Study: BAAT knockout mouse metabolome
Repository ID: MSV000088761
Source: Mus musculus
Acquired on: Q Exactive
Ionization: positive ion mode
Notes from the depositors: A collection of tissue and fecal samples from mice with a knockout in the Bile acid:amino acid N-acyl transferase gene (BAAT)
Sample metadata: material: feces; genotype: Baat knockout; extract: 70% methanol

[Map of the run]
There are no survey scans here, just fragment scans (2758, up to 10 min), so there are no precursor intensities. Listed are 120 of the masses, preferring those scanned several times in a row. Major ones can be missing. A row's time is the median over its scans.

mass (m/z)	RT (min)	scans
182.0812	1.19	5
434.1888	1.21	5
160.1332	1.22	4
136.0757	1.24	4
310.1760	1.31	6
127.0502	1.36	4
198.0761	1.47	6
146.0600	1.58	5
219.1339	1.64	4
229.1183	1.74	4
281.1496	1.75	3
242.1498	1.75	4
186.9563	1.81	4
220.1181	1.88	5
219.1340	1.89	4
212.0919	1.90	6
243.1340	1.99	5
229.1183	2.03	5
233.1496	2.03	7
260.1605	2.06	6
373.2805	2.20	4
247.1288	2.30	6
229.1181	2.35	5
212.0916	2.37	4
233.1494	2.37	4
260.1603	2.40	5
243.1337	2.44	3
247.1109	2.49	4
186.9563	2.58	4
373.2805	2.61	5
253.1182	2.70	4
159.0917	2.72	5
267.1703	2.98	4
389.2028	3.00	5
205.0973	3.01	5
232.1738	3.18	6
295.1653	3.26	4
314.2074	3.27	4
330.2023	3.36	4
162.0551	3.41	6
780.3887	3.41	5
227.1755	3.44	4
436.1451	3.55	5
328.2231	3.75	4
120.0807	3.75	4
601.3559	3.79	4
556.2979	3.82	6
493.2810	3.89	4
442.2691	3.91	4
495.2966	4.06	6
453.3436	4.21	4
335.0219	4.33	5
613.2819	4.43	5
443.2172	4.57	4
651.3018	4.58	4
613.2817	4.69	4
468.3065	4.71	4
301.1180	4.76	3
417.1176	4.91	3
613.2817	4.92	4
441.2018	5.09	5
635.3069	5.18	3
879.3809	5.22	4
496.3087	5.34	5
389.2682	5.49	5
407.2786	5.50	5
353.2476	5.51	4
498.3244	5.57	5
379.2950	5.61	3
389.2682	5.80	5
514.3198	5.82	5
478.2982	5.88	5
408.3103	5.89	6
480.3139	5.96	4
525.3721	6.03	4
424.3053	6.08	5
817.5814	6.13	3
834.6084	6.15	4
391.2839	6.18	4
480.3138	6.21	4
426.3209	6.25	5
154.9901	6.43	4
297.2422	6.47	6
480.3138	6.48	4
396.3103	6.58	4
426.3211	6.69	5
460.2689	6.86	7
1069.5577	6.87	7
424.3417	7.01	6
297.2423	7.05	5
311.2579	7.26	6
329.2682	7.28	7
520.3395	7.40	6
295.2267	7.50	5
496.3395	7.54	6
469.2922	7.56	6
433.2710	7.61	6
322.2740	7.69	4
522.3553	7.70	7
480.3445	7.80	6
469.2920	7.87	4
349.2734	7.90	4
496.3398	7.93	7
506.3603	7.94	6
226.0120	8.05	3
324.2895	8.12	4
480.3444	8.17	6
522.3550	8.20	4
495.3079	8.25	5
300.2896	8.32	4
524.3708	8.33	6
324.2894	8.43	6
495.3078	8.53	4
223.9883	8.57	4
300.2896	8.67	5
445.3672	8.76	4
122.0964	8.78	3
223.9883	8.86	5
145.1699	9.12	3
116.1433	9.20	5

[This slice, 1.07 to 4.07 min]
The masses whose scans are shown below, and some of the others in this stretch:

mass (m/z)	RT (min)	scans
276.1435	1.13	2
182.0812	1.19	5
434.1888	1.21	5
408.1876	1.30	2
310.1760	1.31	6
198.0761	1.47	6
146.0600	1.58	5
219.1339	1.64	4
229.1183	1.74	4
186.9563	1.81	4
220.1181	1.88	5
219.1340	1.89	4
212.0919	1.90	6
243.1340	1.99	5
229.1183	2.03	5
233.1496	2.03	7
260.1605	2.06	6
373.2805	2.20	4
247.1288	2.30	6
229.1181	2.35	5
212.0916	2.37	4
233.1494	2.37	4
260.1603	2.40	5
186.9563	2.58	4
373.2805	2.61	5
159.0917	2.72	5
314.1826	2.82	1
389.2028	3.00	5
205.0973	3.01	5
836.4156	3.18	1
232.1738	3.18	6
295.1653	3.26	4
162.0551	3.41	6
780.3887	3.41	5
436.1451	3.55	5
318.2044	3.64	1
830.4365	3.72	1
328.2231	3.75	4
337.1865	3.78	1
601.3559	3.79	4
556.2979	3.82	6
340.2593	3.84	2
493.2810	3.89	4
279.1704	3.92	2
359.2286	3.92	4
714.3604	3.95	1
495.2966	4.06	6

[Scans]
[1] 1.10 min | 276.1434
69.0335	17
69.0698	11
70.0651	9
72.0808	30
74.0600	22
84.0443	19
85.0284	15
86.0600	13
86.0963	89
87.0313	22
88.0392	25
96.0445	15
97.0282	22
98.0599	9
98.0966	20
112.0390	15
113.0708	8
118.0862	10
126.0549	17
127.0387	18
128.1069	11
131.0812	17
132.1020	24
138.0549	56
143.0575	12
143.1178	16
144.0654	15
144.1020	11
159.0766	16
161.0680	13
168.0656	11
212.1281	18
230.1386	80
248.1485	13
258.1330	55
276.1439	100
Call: Ion formula probably C12H22NO6+. This scan alone may not settle the call.
Peak assignments: 276.1439 C12H22NO6+ (precursor); 258.1330 C12H20NO5+ loss of H2O; 248.1485 C11H22NO5+ loss of CO; 230.1386 C11H20NO4+ loss of CH2O2; 212.1281 C11H18NO3+ loss of CH2O2 + H2O; 144.1020 C7H14NO2+; 144.0654 C6H10NO3+; 138.0549 C7H8NO2+; 132.1020 C6H14NO2+; 128.1069 C7H14NO+; 127.0387 C6H7O3+; 126.0549 C6H8NO2+; 118.0862 C5H12NO2+; 112.0390 C5H6NO2+; 98.0966 C6H12N+; 98.0599 C5H8NO+; 97.0282 C5H5O2+; 96.0445 C5H6NO+; 88.0392 C3H6NO2+; 86.0963 C5H12N+; 86.0600 C4H8NO+; 85.0284 C4H5O2+; 84.0443 C4H6NO+; 74.0600 C3H8NO+; 72.0808 C4H10N+; 70.0651 C4H8N+; 69.0698 C5H9+; 69.0335 C4H5O+

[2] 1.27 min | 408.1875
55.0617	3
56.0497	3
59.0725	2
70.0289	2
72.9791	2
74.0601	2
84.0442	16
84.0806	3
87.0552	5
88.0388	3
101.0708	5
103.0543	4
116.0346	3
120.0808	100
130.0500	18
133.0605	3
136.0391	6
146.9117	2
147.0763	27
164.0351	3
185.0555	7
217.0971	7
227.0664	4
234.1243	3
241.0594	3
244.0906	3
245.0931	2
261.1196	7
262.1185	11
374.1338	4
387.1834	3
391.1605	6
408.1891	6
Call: [M+H]+ of C18H25N5O6; a weak lead is Phe-Asn-Gln, NC(=O)CCC(NC(=O)C(CC(N)=O)NC(=O)C(N)Cc1ccccc1)C(=O)O or something close to it.
Peak assignments: 408.1891 C18H26N5O6+ (precursor); 391.1605 C18H23N4O6+ loss of NH3; 262.1185 C13H16N3O3+; 261.1196 C9H17N4O5+; 217.0971 C12H13N2O2+; 185.0555 C7H9N2O4+; 147.0763 C5H11N2O3+; 136.0391 C7H6NO2+; 130.0500 C5H8NO3+; 120.0808 C8H10N+; 103.0543 C8H7+; 101.0708 C4H9N2O+; 87.0552 C3H7N2O+; 84.0442 C4H6NO+

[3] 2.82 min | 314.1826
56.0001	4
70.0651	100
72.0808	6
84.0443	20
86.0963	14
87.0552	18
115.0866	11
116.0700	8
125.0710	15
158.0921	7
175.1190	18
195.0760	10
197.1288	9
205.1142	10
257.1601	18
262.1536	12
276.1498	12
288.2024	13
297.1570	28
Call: Ion formula probably C13H24N5O4+.
Peak assignments: 257.1601 C11H21N4O3+ loss of C2H3NO; 197.1288 C10H17N2O2+; 195.0760 C9H11N2O3+; 175.1190 C6H15N4O2+; 158.0921 C6H12N3O2+; 125.0710 C6H9N2O+; 116.0700 C5H10NO2+; 115.0866 C5H11N2O+; 87.0552 C3H7N2O+; 86.0963 C5H12N+; 84.0443 C4H6NO+; 72.0808 C4H10N+; 70.0651 C4H8N+

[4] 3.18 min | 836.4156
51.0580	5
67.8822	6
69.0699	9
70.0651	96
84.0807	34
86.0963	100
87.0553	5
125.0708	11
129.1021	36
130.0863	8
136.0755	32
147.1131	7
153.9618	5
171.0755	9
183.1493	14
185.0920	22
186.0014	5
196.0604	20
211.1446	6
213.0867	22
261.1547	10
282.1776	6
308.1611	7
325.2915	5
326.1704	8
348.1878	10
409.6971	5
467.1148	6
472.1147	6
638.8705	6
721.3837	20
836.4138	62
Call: C37H58N9O13+; most likely C37H57N9O13 as [M+H]+. No structure assigned.
Possible structures for C37H57N9O13 [M+H]+ (probability): CCC(C)C(NC(=O)C1CCCN1C(=O)C(N)CC(=O)O)C(=O)NC(Cc1ccc(O)cc1)C(=O)NC(CO)C(=O)NC(CC(N)=O)C(=O)NC(CCCCN)C(=O)O (in silico) (0.10); not listed (0.90)
Peak assignments: 836.4138 C37H58N9O13+ (precursor); 467.1148 C17H19N6O10+; 326.1704 C15H24N3O5+; 261.1547 C10H21N4O4+; 213.0867 C9H13N2O4+; 211.1446 C11H19N2O2+; 196.0604 C9H10NO4+; 185.0920 C8H13N2O3+; 183.1493 C10H19N2O+; 171.0755 C7H11N2O3+; 147.1131 C6H15N2O2+; 136.0755 C8H10NO+; 130.0863 C6H12NO2+; 129.1021 C6H13N2O+; 125.0708 C6H9N2O+; 87.0553 C3H7N2O+; 86.0963 C5H12N+; 84.0807 C5H10N+; 70.0651 C4H8N+; 69.0699 C5H9+

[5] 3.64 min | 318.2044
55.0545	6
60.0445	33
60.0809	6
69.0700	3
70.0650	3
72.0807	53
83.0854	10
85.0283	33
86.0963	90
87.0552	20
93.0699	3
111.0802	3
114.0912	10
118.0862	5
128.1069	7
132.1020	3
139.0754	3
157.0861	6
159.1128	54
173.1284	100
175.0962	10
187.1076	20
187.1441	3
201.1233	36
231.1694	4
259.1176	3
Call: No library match. No confident formula. Fragments with one fitting formula: 157.0861 C8H13O3+, 128.1069 C7H14NO+, 114.0912 C6H12NO+, 87.0552 C3H7N2O+, 86.0963 C5H12N+, 85.0283 C4H5O2+, 83.0854 C6H11+, 72.0807 C4H10N+, 60.0809 C3H10N+, 60.0445 C2H6NO+, 55.0545 C4H7+. Often a marker: 86.0963 (leucine or isoleucine immonium), 85.0283 (the acylcarnitine marker); isomers are possible.

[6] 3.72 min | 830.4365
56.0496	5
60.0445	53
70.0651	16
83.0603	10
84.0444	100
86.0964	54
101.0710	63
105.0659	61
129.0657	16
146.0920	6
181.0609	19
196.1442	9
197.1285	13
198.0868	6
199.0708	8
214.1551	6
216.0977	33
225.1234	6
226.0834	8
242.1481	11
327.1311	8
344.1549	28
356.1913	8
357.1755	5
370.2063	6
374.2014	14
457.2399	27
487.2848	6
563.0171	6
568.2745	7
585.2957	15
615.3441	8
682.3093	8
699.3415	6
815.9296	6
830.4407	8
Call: C34H60N11O13+; most likely C34H59N11O13 as [M+H]+. No structure assigned.
Peak assignments: 830.4407 C34H60N11O13+ (precursor); 699.3415 C28H47N10O11+; 682.3093 C23H44N11O13+; 374.2014 C14H32NO10+; 370.2063 C15H32NO9+; 356.1913 C14H30NO9+; 344.1549 C12H26NO10+; 327.1311 C14H15N8O2+; 242.1481 C9H18N6O2+•; 226.0834 C10H8N7+; 225.1234 C11H17N2O3+; 216.0977 C8H14N3O4+; 214.1551 C10H20N3O2+; 199.0708 C8H11N2O4+; 198.0868 C8H12N3O3+; 197.1285 C10H17N2O2+; 196.1442 C10H18N3O+; 181.0609 C8H9N2O3+; 146.0920 C5H12N3O2+; 129.0657 C5H9N2O2+; 105.0659 C3H9N2O2+; 101.0710 C4H9N2O+; 86.0964 C5H12N+; 84.0444 C4H6NO+; 83.0603 C4H7N2+; 70.0651 C4H8N+; 60.0445 C2H6NO+; 56.0496 C3H6N+

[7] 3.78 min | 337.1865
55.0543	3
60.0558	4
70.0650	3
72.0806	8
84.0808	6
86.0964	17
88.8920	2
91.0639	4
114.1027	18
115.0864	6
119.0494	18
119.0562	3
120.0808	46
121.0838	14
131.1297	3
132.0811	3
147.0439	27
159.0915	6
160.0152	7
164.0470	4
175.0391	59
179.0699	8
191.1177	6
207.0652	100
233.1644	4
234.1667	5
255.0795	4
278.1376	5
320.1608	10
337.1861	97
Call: [M+H]+ of C16H24N4O4; probably Sinapoylagmatine, COc1cc(C=CC(=O)NCCCCN=C(N)N)cc(OC)c1O or a near isomer.
Possible structures for C16H24N4O4 [M+H]+ (probability): Sinapoylagmatine, COc1cc(C=CC(=O)NCCCCN=C(N)N)cc(OC)c1O (0.35); not listed (0.65)
Peak assignments: 337.1861 C16H25N4O4+ (precursor); 320.1608 C16H22N3O4+ loss of NH3; 207.0652 C11H11O4+; 191.1177 C11H15N2O+; 179.0699 C10H11O3+; 175.0391 C10H7O3+; 159.0915 C10H11N2+; 147.0439 C9H7O2+; 120.0808 C8H10N+; 119.0494 C8H7O+; 115.0864 C5H11N2O+; 114.1027 C5H12N3+; 86.0964 C5H12N+; 84.0808 C5H10N+; 72.0806 C4H10N+

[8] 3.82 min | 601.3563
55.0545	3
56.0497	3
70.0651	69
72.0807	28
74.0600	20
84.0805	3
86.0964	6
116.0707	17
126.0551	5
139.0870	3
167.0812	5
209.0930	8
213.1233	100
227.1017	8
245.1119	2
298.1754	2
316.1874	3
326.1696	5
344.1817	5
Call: Ion formula probably C27H49N6O9+.
Peak assignments: 344.1817 C15H26N3O6+; 227.1017 C10H15N2O4+; 213.1233 C10H17N2O3+; 167.0812 C8H11N2O2+; 126.0551 C6H8NO2+; 116.0707 C5H10NO2+; 86.0964 C5H12N+; 74.0600 C3H8NO+; 72.0807 C4H10N+; 70.0651 C4H8N+

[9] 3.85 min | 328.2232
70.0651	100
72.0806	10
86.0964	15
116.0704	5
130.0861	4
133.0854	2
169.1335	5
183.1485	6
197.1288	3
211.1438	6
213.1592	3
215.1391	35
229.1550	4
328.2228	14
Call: C16H30N3O4+; most likely C16H29N3O4 as [M+H]+. No structure assigned.
Possible structures for C16H29N3O4 [M+H]+ (probability): Ile-Pro-Val, CCC(C)C(N)C(=O)N1CCCC1C(=O)NC(C(=O)O)C(C)C (0.28); Leu-Pro-Val, CC(C)CC(N)C(=O)N1CCCC1C(=O)NC(C(=O)O)C(C)C (0.10); CCC(C)C(NC(=O)C1CCCN1C(=O)C(N)C(C)C)C(=O)O (0.03); not listed (0.59)
Peak assignments: 328.2228 C16H30N3O4+ (precursor); 229.1550 C11H21N2O3+ loss of C5H9NO; 215.1391 C10H19N2O3+; 211.1438 C11H19N2O2+; 183.1485 C10H19N2O+; 169.1335 C9H17N2O+; 130.0861 C6H12NO2+; 116.0704 C5H10NO2+; 86.0964 C5H12N+; 72.0806 C4H10N+; 70.0651 C4H8N+

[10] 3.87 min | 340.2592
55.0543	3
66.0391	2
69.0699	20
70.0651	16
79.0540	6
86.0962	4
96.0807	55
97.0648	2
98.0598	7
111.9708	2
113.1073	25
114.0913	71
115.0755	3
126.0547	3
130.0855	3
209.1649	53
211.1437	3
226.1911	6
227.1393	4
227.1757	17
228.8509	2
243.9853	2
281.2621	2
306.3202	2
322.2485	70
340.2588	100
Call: [M+H]+ of C18H33N3O3, probably O=C1CCCCCNC(=O)CCCCCNC(=O)CCCCCN1. Class: Lactams.
Possible structures for C18H33N3O3 [M+H]+ (probability): O=C1CCCCCNC(=O)CCCCCNC(=O)CCCCCN1 (0.74); not listed (0.26)
Peak assignments: 340.2588 C18H34N3O3+ (precursor); 322.2485 C18H32N3O2+ loss of H2O; 227.1757 C12H23N2O2+; 227.1393 C11H19N2O3+; 226.1911 C12H24N3O+; 211.1437 C11H19N2O2+; 209.1649 C12H21N2O+; 114.0913 C6H12NO+; 113.1073 C6H13N2+; 98.0598 C5H8NO+; 96.0807 C6H10N+; 86.0962 C5H12N+; 79.0540 C6H7+; 70.0651 C4H8N+; 69.0699 C5H9+

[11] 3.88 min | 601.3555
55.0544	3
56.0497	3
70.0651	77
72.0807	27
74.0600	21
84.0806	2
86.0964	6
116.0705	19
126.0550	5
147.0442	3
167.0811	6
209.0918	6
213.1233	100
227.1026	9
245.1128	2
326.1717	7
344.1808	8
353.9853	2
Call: Ion formula probably C27H49N6O9+.
Peak assignments: 344.1808 C15H26N3O6+; 326.1717 C15H24N3O5+; 227.1026 C10H15N2O4+; 213.1233 C10H17N2O3+; 209.0918 C10H13N2O3+; 167.0811 C8H11N2O2+; 126.0550 C6H8NO2+; 116.0705 C5H10NO2+; 86.0964 C5H12N+; 74.0600 C3H8NO+; 72.0807 C4H10N+; 70.0651 C4H8N+

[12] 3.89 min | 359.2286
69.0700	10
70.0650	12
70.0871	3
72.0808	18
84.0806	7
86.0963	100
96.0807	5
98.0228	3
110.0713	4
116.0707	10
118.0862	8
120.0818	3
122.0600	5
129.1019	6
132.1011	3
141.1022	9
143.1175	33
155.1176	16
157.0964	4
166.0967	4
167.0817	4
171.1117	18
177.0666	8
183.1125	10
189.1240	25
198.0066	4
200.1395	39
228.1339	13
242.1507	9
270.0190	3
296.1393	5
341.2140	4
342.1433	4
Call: C16H31N4O5+; most likely C16H30N4O5 as [M+H]+. No structure assigned. Class: Polypeptides.
Possible structures for C16H30N4O5 [M+H]+ (probability): Asn-Ile-Ile, CCC(C)C(NC(=O)C(NC(=O)C(N)CC(N)=O)C(C)CC)C(=O)O (0.10); Asn-Ile-Leu, CCC(C)C(NC(=O)C(N)CC(N)=O)C(=O)NC(CC(C)C)C(=O)O (0.04); Asn-Leu-Ile, CCC(C)C(NC(=O)C(CC(C)C)NC(=O)C(N)CC(N)=O)C(=O)O (0.04); not listed (0.82)
Peak assignments: 242.1507 C11H20N3O3+; 228.1339 C10H18N3O3+; 200.1395 C9H18N3O2+; 189.1240 C8H17N2O3+; 183.1125 C9H15N2O2+; 177.0666 C9H9N2O2+; 171.1117 C8H15N2O2+; 157.0964 C7H13N2O2+; 155.1176 C8H15N2O+; 143.1175 C7H15N2O+; 141.1022 C7H13N2O+; 129.1019 C6H13N2O+; 122.0600 C7H8NO+; 118.0862 C5H12NO2+; 116.0707 C5H10NO2+; 110.0713 C5H8N3+; 96.0807 C6H10N+; 86.0963 C5H12N+; 84.0806 C5H10N+; 72.0808 C4H10N+; 70.0650 C4H8N+; 69.0700 C5H9+

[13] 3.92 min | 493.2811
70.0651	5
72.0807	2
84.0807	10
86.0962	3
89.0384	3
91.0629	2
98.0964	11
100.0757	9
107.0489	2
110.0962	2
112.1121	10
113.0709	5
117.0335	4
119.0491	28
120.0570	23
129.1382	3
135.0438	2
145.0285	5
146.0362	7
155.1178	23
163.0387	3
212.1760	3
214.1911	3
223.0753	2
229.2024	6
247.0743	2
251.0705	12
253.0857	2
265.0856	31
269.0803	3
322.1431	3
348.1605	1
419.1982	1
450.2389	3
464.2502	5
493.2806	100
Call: C28H37N4O4+; most likely C28H36N4O4 as [M+H]+. No structure assigned.
Possible structures for C28H36N4O4 [M+H]+ (probability): O=C1C2c3cc(ccc3OC2c2ccc(O)cc2)C2CC(O)=NCCCN1CCCCNCCCN2 (0.24); O=C1CC2NCCCNCCCCN(CCCN1)C(=O)C=Cc1ccc(O)c(c1)Oc1ccc2cc1 (0.20); O=C1CC2NCCCNCCCCN(CCCN1)C(=O)C1c3c(cccc32)OC1c1ccc(O)cc1 (0.06); O=C1CC2NCCCCNCCCN(CCCN1)C(=O)C1c3cc2ccc3OC1c1ccc(O)cc1 (0.03); not listed (0.47)
Peak assignments: 493.2806 C28H37N4O4+ (precursor); 450.2389 C26H32N3O4+ loss of C2H5N; 322.1431 C20H20NO3+; 269.0803 C16H13O4+; 265.0856 C17H13O3+; 253.0857 C16H13O3+; 251.0705 C16H11O3+; 247.0743 C17H11O2+; 229.2024 C11H25N4O+; 223.0753 C15H11O2+; 214.1911 C11H24N3O+; 212.1760 C11H22N3O+; 163.0387 C9H7O3+; 155.1178 C8H15N2O+; 146.0362 C9H6O2+•; 145.0285 C9H5O2+; 135.0438 C8H7O2+; 129.1382 C7H17N2+; 120.0570 C8H8O+•; 119.0491 C8H7O+; 117.0335 C8H5O+; 113.0709 C5H9N2O+; 112.1121 C7H14N+; 110.0962 C7H12N+; 107.0489 C7H7O+; 100.0757 C5H10NO+; 98.0964 C6H12N+; 89.0384 C7H5+; 86.0962 C5H12N+; 84.0807 C5H10N+; 72.0807 C4H10N+; 70.0651 C4H8N+

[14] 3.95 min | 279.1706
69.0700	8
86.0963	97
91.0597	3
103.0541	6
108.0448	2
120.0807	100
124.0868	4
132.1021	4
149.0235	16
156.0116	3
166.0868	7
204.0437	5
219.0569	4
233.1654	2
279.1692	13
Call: C15H23N2O3+; most likely C15H22N2O3 as [M+H]+. No structure assigned.
Possible structures for C15H22N2O3 [M+H]+ (probability): H-Leu-Phe-OH, CC(C)CC(N)C(=O)NC(Cc1ccccc1)C(=O)O (0.12); H-Phe-Leu-OH, CC(C)CC(NC(=O)C(N)Cc1ccccc1)C(=O)O (0.06); H-Ile-Phe, CCC(C)C(N)C(=O)NC(Cc1ccccc1)C(=O)O (0.05); Phenylalanylisoleucine, CCC(C)C(NC(=O)C(N)Cc1ccccc1)C(=O)O (0.03); not listed (0.74)
Peak assignments: 279.1692 C15H23N2O3+ (precursor); 166.0868 C9H12NO2+; 149.0235 C8H5O3+; 132.1021 C6H14NO2+; 120.0807 C8H10N+; 103.0541 C8H7+; 86.0963 C5H12N+; 69.0700 C5H9+

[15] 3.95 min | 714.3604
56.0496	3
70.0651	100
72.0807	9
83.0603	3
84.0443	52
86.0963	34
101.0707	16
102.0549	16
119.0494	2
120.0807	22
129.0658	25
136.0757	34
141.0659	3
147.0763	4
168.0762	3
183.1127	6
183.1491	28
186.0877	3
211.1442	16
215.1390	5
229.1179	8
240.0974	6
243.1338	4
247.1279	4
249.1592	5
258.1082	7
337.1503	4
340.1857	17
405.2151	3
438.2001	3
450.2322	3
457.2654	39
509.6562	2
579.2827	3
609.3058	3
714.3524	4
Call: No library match. No confident formula. Fragments with one fitting formula: 136.0757 C8H10NO+, 129.0658 C5H9N2O2+, 120.0807 C8H10N+, 102.0549 C4H8NO2+, 101.0707 C4H9N2O+, 86.0963 C5H12N+, 84.0443 C4H6NO+, 72.0807 C4H10N+, 70.0651 C4H8N+. Often a marker: 136.0757 (tyrosine immonium), 120.0807 (phenylalanine immonium), 86.0963 (leucine or isoleucine immonium); isomers are possible.

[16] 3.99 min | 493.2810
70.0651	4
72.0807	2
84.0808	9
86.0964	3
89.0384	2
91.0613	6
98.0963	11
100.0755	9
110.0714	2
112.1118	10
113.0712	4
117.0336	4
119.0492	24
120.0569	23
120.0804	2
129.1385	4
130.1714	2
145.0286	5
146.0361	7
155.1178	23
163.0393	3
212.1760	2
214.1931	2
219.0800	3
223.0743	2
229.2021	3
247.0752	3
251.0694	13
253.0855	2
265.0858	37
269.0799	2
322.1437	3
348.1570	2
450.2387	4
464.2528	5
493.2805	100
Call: C28H37N4O4+; most likely C28H36N4O4 as [M+H]+. No structure assigned.
Possible structures for C28H36N4O4 [M+H]+ (probability): O=C1C2c3cc(ccc3OC2c2ccc(O)cc2)C2CC(O)=NCCCN1CCCCNCCCN2 (0.24); O=C1CC2NCCCNCCCCN(CCCN1)C(=O)C=Cc1ccc(O)c(c1)Oc1ccc2cc1 (0.20); O=C1CC2NCCCNCCCCN(CCCN1)C(=O)C1c3c(cccc32)OC1c1ccc(O)cc1 (0.06); O=C1CC2NCCCCNCCCN(CCCN1)C(=O)C1c3cc2ccc3OC1c1ccc(O)cc1 (0.03); not listed (0.47)
Peak assignments: 493.2805 C28H37N4O4+ (precursor); 464.2528 C27H34N3O4+ loss of CH3N; 450.2387 C26H32N3O4+ loss of C2H5N; 322.1437 C20H20NO3+; 269.0799 C16H13O4+; 265.0858 C17H13O3+; 253.0855 C16H13O3+; 251.0694 C16H11O3+; 247.0752 C17H11O2+; 229.2021 C11H25N4O+; 223.0743 C15H11O2+; 219.0800 C16H11O+; 212.1760 C11H22N3O+; 163.0393 C9H7O3+; 155.1178 C8H15N2O+; 146.0361 C9H6O2+•; 145.0286 C9H5O2+; 129.1385 C7H17N2+; 120.0804 C8H10N+; 120.0569 C8H8O+•; 119.0492 C8H7O+; 117.0336 C8H5O+; 113.0712 C5H9N2O+; 112.1118 C7H14N+; 110.0714 C5H8N3+; 100.0755 C5H10NO+; 98.0963 C6H12N+; 89.0384 C7H5+; 86.0964 C5H12N+; 84.0808 C5H10N+; 72.0807 C4H10N+; 70.0651 C4H8N+

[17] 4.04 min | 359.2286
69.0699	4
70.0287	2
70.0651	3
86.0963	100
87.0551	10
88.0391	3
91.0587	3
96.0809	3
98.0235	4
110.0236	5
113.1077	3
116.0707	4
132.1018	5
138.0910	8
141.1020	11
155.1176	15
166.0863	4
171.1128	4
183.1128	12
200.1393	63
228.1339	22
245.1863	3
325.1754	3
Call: [M+H]+ of C16H30N4O5; a weak lead is Asn-Leu-Ile, CCC(C)C(NC(=O)C(CC(C)C)NC(=O)C(N)CC(N)=O)C(=O)O or something close to it.
Peak assignments: 228.1339 C10H18N3O3+; 200.1393 C9H18N3O2+; 183.1128 C9H15N2O2+; 166.0863 C9H12NO2+; 155.1176 C8H15N2O+; 141.1020 C7H13N2O+; 138.0910 C8H12NO+; 132.1018 C6H14NO2+; 116.0707 C5H10NO2+; 110.0236 C5H4NO2+; 98.0235 C4H4NO2+; 87.0551 C3H7N2O+; 86.0963 C5H12N+; 69.0699 C5H9+

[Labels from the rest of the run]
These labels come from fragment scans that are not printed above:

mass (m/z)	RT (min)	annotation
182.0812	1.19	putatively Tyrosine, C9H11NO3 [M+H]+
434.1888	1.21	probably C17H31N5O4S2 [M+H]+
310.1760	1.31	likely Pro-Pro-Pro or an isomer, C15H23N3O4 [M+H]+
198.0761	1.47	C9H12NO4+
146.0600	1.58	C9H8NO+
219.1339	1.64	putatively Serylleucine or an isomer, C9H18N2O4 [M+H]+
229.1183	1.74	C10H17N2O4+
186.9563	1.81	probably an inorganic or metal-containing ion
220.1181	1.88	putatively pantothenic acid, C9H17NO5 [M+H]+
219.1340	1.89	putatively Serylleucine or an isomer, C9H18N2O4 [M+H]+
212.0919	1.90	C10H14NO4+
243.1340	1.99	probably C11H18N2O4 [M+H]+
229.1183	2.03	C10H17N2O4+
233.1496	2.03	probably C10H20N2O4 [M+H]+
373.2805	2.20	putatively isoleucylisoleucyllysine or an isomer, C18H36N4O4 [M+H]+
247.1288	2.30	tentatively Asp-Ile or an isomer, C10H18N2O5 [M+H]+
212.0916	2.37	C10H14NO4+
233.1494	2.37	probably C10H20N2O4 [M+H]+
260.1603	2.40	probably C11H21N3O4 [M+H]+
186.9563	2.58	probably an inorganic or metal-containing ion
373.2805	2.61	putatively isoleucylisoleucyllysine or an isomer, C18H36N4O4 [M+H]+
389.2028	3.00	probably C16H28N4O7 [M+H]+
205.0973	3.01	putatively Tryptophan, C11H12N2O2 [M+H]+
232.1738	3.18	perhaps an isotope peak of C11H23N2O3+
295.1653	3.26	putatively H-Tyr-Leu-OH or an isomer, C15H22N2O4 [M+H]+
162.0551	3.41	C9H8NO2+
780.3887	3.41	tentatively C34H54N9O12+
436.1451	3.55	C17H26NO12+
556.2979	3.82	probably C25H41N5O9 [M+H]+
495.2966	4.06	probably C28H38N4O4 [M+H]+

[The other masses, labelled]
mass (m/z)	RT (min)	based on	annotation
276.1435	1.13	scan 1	tentatively C12H22NO6+
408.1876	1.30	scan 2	tentatively Phe-Asn-Gln or an isomer, C18H25N5O6 [M+H]+
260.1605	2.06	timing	probably [M+NH4]+ of the molecule that gives 243.1340 (C11H18N2O4)
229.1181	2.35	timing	probably [M+H-H2O]+ of the molecule that gives 247.1288 (tentatively Asp-Ile or an isomer)
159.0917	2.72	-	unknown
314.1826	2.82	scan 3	tentatively C13H24N5O4+
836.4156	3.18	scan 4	probably C37H57N9O13 [M+H]+
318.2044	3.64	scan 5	unknown
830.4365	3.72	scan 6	probably C34H59N11O13 [M+H]+
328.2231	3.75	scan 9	probably C16H29N3O4 [M+H]+
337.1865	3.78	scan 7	likely Sinapoylagmatine or an isomer, C16H24N4O4 [M+H]+
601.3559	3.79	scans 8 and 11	tentatively C27H49N6O9+
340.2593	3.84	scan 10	likely O=C1CCCCCNC(=O)CCCCCNC(=O)CCCCCN1, C18H33N3O3 [M+H]+, usually a lab contaminant
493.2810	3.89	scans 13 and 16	probably C28H36N4O4 [M+H]+
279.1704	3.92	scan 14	probably C15H22N2O3 [M+H]+
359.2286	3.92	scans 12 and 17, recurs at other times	tentatively Asn-Leu-Ile or an isomer, C16H30N4O5 [M+H]+ (perhaps background, or a peak's tail)
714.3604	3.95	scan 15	unknown

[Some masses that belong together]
- At 1.99 min, 2 masses probably come from one molecule, C11H18N2O4: 243.1340 [M+H]+ and 260.1605 [M+NH4]+.
- At 2.30 min, 2 masses probably come from one molecule, tentatively Asp-Ile or an isomer (C10H18N2O5): 247.1288 [M+H]+ and 229.1181 [M+H-H2O]+.